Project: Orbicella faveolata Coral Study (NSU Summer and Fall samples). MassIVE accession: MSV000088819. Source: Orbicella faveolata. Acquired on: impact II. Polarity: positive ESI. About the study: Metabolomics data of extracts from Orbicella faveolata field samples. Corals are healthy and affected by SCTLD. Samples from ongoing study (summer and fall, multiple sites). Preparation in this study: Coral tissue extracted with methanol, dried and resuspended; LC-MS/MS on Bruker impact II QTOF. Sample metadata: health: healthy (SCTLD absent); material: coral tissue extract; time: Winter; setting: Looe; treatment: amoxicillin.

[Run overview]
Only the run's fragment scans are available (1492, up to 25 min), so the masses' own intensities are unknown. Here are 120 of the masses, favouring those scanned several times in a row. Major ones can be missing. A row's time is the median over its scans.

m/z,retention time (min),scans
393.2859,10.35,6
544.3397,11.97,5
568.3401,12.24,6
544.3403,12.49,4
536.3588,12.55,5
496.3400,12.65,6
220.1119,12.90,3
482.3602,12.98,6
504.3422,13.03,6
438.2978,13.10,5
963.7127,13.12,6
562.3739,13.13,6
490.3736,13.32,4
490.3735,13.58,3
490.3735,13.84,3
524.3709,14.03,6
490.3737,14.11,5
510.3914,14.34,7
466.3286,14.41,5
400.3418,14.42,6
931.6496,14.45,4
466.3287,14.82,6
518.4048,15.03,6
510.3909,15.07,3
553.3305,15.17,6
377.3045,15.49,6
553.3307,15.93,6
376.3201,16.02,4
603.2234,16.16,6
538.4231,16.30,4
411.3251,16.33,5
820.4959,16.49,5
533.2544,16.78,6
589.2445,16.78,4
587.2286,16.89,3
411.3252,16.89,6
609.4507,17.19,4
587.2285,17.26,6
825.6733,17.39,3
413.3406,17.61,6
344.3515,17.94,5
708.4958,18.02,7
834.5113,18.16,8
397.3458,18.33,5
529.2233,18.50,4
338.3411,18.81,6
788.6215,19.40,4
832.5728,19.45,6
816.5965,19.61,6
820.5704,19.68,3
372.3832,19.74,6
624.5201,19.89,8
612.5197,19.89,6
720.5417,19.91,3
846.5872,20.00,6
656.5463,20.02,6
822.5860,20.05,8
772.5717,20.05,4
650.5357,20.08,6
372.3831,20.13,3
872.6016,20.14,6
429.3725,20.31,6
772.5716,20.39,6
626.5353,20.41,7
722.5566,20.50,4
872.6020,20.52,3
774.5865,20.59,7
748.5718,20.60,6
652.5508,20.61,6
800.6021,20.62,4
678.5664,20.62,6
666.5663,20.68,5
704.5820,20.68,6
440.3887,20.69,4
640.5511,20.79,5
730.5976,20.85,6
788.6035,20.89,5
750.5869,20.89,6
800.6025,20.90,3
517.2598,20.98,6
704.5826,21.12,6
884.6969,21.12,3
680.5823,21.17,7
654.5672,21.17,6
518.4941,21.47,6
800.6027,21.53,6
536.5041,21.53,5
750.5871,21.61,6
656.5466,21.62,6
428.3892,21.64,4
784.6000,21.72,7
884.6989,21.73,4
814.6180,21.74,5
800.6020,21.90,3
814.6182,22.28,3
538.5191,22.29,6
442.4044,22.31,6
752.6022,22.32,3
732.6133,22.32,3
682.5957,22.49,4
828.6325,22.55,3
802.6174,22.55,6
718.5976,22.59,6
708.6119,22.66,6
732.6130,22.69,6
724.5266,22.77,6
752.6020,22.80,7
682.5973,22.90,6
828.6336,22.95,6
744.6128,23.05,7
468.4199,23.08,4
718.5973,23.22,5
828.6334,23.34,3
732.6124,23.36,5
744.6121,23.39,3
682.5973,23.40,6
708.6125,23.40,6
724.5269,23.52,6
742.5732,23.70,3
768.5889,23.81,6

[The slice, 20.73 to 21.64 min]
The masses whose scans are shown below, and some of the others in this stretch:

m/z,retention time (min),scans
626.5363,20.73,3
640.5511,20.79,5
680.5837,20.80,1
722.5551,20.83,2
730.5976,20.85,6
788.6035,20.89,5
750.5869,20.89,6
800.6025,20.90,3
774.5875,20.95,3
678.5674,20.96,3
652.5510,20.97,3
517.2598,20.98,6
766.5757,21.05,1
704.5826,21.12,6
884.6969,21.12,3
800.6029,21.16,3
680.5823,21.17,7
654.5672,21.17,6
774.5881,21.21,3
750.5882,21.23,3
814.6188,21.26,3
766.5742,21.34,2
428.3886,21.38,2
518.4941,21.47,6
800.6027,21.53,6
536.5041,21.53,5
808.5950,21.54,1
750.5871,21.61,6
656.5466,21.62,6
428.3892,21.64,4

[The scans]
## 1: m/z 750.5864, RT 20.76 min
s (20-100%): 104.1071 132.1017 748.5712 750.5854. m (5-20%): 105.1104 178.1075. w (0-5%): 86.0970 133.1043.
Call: Ion C44H80NO8+, likely [M+H]+ of C44H79NO8; structure open.
Assigned peaks: 104.1071 C5H14NO+ | 132.1017 C6H14NO2+ | 178.1075 C7H16NO4+ | 750.5854 C44H80NO8+ (precursor)

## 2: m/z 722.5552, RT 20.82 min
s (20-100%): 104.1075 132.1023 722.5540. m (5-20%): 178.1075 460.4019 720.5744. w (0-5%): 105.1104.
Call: Ion C42H76NO8+, likely [M+H]+ of C42H75NO8; structure open. Class: Glycerolipids.
Assigned peaks: 104.1075 C5H14NO+ | 132.1023 C6H14NO2+ | 178.1075 C7H16NO4+ | 722.5540 C42H76NO8+ (precursor)

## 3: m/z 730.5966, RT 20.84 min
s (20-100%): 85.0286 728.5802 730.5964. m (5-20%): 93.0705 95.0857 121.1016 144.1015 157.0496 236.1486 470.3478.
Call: The ion is best explained as C45H80NO6+.
Assigned peaks: 85.0286 C4H5O2+ | 93.0705 C7H9+ | 95.0857 C7H11+ | 121.1016 C9H13+ | 157.0496 C7H9O4+ | 236.1486 C10H22NO5+ | 470.3478 C26H48NO6+ | 730.5964 C45H80NO6+ (precursor)

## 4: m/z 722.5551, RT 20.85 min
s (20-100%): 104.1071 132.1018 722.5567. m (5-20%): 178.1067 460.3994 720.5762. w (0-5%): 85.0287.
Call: Ion C42H76NO8+, likely [M+H]+ of C42H75NO8; structure open. Class: Glycerolipids.
Assigned peaks: 85.0287 C4H5O2+ | 104.1071 C5H14NO+ | 132.1018 C6H14NO2+ | 178.1067 C7H16NO4+ | 460.3994 C26H54NO5+ | 722.5567 C42H76NO8+ (precursor)

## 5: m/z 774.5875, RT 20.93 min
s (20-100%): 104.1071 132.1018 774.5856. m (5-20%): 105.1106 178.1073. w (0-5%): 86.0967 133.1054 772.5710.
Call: Ion formula probably C46H80NO8+.
Assigned peaks: 104.1071 C5H14NO+ | 132.1018 C6H14NO2+ | 178.1073 C7H16NO4+ | 774.5856 C46H80NO8+ (precursor)

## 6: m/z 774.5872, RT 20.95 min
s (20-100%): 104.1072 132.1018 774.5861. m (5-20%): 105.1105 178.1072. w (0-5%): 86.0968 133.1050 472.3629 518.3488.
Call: Ion formula probably C46H80NO8+.
Assigned peaks: 104.1072 C5H14NO+ | 132.1018 C6H14NO2+ | 178.1072 C7H16NO4+ | 774.5861 C46H80NO8+ (precursor)

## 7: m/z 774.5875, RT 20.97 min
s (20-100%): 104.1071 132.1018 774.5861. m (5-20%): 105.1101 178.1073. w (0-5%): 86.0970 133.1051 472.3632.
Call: Ion formula probably C46H80NO8+.
Assigned peaks: 86.0970 C5H12N+ | 104.1071 C5H14NO+ | 132.1018 C6H14NO2+ | 178.1073 C7H16NO4+ | 774.5861 C46H80NO8+ (precursor)

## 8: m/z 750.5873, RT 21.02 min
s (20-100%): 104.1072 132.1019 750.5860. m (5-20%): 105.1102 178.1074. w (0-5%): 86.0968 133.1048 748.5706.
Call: Ion C44H80NO8+, likely [M+H]+ of C44H79NO8; structure open.
Assigned peaks: 86.0968 C5H12N+ | 104.1072 C5H14NO+ | 132.1019 C6H14NO2+ | 178.1074 C7H16NO4+ | 750.5860 C44H80NO8+ (precursor)

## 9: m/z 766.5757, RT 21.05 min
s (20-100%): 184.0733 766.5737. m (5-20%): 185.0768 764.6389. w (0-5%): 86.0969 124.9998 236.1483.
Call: Level 3: PC O-36:5 | C44H80NO7P | [M+H]+.

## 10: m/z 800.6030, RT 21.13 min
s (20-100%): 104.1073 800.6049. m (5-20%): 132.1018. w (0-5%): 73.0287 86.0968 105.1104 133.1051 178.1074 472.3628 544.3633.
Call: Composition C48H82NO8+; not identified further.
Assigned peaks: 86.0968 C5H12N+ | 104.1073 C5H14NO+ | 132.1018 C6H14NO2+ | 178.1074 C7H16NO4+ | 472.3628 C26H50NO6+ | 544.3633 C32H50NO6+ | 800.6049 C48H82NO8+ (precursor)

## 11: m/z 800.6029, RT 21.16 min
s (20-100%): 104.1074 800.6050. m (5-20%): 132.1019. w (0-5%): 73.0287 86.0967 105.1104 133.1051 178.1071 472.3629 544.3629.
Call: Composition C48H82NO8+; not identified further.
Assigned peaks: 86.0967 C5H12N+ | 104.1074 C5H14NO+ | 132.1019 C6H14NO2+ | 178.1071 C7H16NO4+ | 472.3629 C26H50NO6+ | 544.3629 C32H50NO6+ | 800.6050 C48H82NO8+ (precursor)

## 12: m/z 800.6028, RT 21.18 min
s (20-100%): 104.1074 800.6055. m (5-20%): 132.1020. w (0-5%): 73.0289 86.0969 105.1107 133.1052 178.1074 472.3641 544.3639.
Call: Composition C48H82NO8+; not identified further. Class: Glycerolipids.
Assigned peaks: 86.0969 C5H12N+ | 104.1074 C5H14NO+ | 132.1020 C6H14NO2+ | 178.1074 C7H16NO4+ | 472.3641 C26H50NO6+ | 544.3639 C32H50NO6+ | 800.6055 C48H82NO8+ (precursor)

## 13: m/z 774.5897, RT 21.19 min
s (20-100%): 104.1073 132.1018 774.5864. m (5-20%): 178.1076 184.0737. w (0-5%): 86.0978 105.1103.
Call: Ion formula probably C46H80NO8+.
Assigned peaks: 104.1073 C5H14NO+ | 132.1018 C6H14NO2+ | 178.1076 C7H16NO4+ | 774.5864 C46H80NO8+ (precursor)

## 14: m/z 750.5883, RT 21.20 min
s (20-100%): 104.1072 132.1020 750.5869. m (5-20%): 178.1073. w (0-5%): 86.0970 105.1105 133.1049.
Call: Composition C44H80NO8+; not identified further.
Assigned peaks: 104.1072 C5H14NO+ | 132.1020 C6H14NO2+ | 178.1073 C7H16NO4+ | 750.5869 C44H80NO8+ (precursor)

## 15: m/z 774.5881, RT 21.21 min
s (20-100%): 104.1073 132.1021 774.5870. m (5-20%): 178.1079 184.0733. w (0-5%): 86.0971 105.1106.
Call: Ion formula probably C46H80NO8+.
Assigned peaks: 104.1073 C5H14NO+ | 132.1021 C6H14NO2+ | 178.1079 C7H16NO4+ | 774.5870 C46H80NO8+ (precursor)

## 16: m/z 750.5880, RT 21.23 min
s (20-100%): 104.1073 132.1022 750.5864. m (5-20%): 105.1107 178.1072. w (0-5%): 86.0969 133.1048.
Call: Composition C44H80NO8+; not identified further. Class: Glycerolipids.
Assigned peaks: 104.1073 C5H14NO+ | 132.1022 C6H14NO2+ | 178.1072 C7H16NO4+ | 750.5864 C44H80NO8+ (precursor)

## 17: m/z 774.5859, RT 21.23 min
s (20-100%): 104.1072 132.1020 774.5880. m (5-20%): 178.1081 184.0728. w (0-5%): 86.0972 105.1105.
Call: Ion formula probably C46H80NO8+.
Assigned peaks: 104.1072 C5H14NO+ | 132.1020 C6H14NO2+ | 178.1081 C7H16NO4+ | 774.5880 C46H80NO8+ (precursor)

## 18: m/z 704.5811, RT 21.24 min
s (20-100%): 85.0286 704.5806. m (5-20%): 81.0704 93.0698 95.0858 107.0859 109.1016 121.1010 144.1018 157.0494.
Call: Formula only (level 4): ion C43H78NO6+; adduct uncertain.
Assigned peaks: 81.0704 C6H9+ | 85.0286 C4H5O2+ | 93.0698 C7H9+ | 95.0858 C7H11+ | 107.0859 C8H11+ | 109.1016 C8H13+ | 121.1010 C9H13+ | 157.0494 C7H9O4+ | 704.5806 C43H78NO6+ (precursor)

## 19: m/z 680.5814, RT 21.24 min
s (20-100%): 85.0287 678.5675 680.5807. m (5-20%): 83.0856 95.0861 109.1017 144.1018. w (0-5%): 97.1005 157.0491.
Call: Precursor ion composition C41H78NO6+; no structure assigned.
Assigned peaks: 83.0856 C6H11+ | 85.0287 C4H5O2+ | 95.0861 C7H11+ | 97.1005 C7H13+ | 109.1017 C8H13+ | 157.0491 C7H9O4+ | 680.5807 C41H78NO6+ (precursor)

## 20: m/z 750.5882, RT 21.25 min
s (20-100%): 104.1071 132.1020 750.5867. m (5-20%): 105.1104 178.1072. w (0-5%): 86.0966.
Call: Composition C44H80NO8+; not identified further. Class: Glycerolipids.
Assigned peaks: 104.1071 C5H14NO+ | 132.1020 C6H14NO2+ | 178.1072 C7H16NO4+ | 750.5867 C44H80NO8+ (precursor)

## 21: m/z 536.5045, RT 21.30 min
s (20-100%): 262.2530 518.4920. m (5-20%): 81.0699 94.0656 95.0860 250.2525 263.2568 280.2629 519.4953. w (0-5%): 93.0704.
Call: Ion C34H66NO3+, likely [M+H]+ of C34H65NO3; structure open.
Assigned peaks: 81.0699 C6H9+ | 93.0704 C7H9+ | 94.0656 C6H8N+ | 95.0860 C7H11+ | 250.2525 C17H32N+ | 262.2530 C18H32N+ | 280.2629 C18H34NO+ | 518.4920 C34H64NO2+ (H2O lost)

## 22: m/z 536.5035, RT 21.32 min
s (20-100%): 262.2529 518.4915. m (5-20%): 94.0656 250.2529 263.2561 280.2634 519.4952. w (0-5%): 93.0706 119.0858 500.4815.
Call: Ion C34H66NO3+, likely [M+H]+ of C34H65NO3; structure open.
Assigned peaks: 94.0656 C6H8N+ | 119.0858 C9H11+ | 250.2529 C17H32N+ | 262.2529 C18H32N+ | 280.2634 C18H34NO+ | 500.4815 C34H62NO+ (2 H2O lost) | 518.4915 C34H64NO2+ (H2O lost)

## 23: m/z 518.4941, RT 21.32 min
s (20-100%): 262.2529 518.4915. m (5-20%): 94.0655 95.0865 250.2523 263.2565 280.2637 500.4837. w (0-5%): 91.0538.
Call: Appears at about the same time as scan 21, and together they fit one molecule, C34H65NO3, as [M+H]+ there and [M+H-H2O]+ here. That would make the ion C34H64NO2+.
Assigned peaks: 91.0538 C7H7+ | 94.0655 C6H8N+ | 250.2523 C17H32N+ | 262.2529 C18H32N+ | 280.2637 C18H34NO+ | 500.4837 C34H62NO+ (H2O lost) | 518.4915 C34H64NO2+ (precursor)

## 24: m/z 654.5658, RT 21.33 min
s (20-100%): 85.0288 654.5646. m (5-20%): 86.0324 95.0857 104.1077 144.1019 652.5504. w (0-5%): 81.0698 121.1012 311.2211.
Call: The ion is best explained as C39H76NO6+.
Assigned peaks: 85.0288 C4H5O2+ | 95.0857 C7H11+ | 311.2211 C18H31O4+ | 654.5646 C39H76NO6+ (precursor)

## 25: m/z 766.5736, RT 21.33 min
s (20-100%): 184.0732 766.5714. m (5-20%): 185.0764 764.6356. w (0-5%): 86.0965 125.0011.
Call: Lipid: PC O-36:5 (C44H80NO7P, [M+H]+).

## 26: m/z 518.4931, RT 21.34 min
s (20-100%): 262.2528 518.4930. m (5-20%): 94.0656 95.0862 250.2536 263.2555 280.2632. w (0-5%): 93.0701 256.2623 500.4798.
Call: Comes out with scan 21, and together they fit one molecule, C34H65NO3, as [M+H]+ there and [M+H-H2O]+ here. So this ion is probably C34H64NO2+.
Assigned peaks: 93.0701 C7H9+ | 94.0656 C6H8N+ | 95.0862 C7H11+ | 250.2536 C17H32N+ | 262.2528 C18H32N+ | 280.2632 C18H34NO+ | 518.4930 C34H64NO2+ (precursor)

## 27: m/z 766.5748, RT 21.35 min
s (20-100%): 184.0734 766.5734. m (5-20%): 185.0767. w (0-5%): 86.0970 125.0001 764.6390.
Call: Lipid: PC O-36:5 (C44H80NO7P, [M+H]+). Only the total of carbons and double bonds is known.

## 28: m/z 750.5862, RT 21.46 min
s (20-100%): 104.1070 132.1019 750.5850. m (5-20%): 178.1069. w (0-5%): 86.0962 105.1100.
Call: Composition C44H80NO8+; not identified further.
Assigned peaks: 104.1070 C5H14NO+ | 132.1019 C6H14NO2+ | 178.1069 C7H16NO4+ | 750.5850 C44H80NO8+ (precursor)

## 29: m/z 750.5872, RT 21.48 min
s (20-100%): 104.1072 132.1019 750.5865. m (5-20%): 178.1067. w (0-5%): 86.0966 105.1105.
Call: Composition C44H80NO8+; not identified further.
Assigned peaks: 86.0966 C5H12N+ | 104.1072 C5H14NO+ | 132.1019 C6H14NO2+ | 178.1067 C7H16NO4+ | 750.5865 C44H80NO8+ (precursor)

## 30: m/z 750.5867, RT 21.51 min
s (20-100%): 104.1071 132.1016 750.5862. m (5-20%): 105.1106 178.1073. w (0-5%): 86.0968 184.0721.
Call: Composition C44H80NO8+; not identified further.
Assigned peaks: 104.1071 C5H14NO+ | 132.1016 C6H14NO2+ | 178.1073 C7H16NO4+ | 750.5862 C44H80NO8+ (precursor)

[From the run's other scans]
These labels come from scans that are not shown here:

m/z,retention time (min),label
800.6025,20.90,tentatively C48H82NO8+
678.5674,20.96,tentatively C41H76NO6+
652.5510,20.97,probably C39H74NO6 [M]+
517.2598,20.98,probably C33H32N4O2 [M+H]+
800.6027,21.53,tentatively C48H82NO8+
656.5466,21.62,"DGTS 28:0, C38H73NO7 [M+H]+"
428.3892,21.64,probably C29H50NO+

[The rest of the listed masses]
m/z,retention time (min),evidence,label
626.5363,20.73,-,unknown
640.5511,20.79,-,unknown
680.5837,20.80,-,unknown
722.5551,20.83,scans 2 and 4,probably C42H75NO8 [M+H]+
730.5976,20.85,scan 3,C45H80NO6+
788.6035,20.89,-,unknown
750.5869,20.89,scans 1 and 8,probably C44H79NO8 [M+H]+
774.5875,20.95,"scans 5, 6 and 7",tentatively C46H80NO8+
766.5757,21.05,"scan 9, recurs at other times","PC O-36:5, C44H80NO7P [M+H]+ (perhaps background, or a peak's tail)"
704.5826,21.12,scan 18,C43H78NO6+
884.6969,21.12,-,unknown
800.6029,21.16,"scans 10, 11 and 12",C48H82NO8+
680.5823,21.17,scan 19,C41H78NO6+
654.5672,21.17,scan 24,C39H76NO6+
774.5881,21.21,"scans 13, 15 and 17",tentatively C46H80NO8+
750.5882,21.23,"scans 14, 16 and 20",C44H80NO8+
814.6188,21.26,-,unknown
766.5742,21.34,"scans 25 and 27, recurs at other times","PC O-36:5, C44H80NO7P [M+H]+ (perhaps background, or a peak's tail)"
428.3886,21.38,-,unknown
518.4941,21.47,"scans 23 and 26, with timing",probably [M+H-H2O]+ of the molecule that gives 536.5041 (C34H65NO3)
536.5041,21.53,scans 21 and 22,probably C34H65NO3 [M+H]+
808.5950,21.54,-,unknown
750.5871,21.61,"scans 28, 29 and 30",C44H80NO8+

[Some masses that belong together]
- At 21.53 min, 2 masses probably come from one molecule, C34H65NO3: 536.5041 [M+H]+ and 518.4941 [M+H-H2O]+.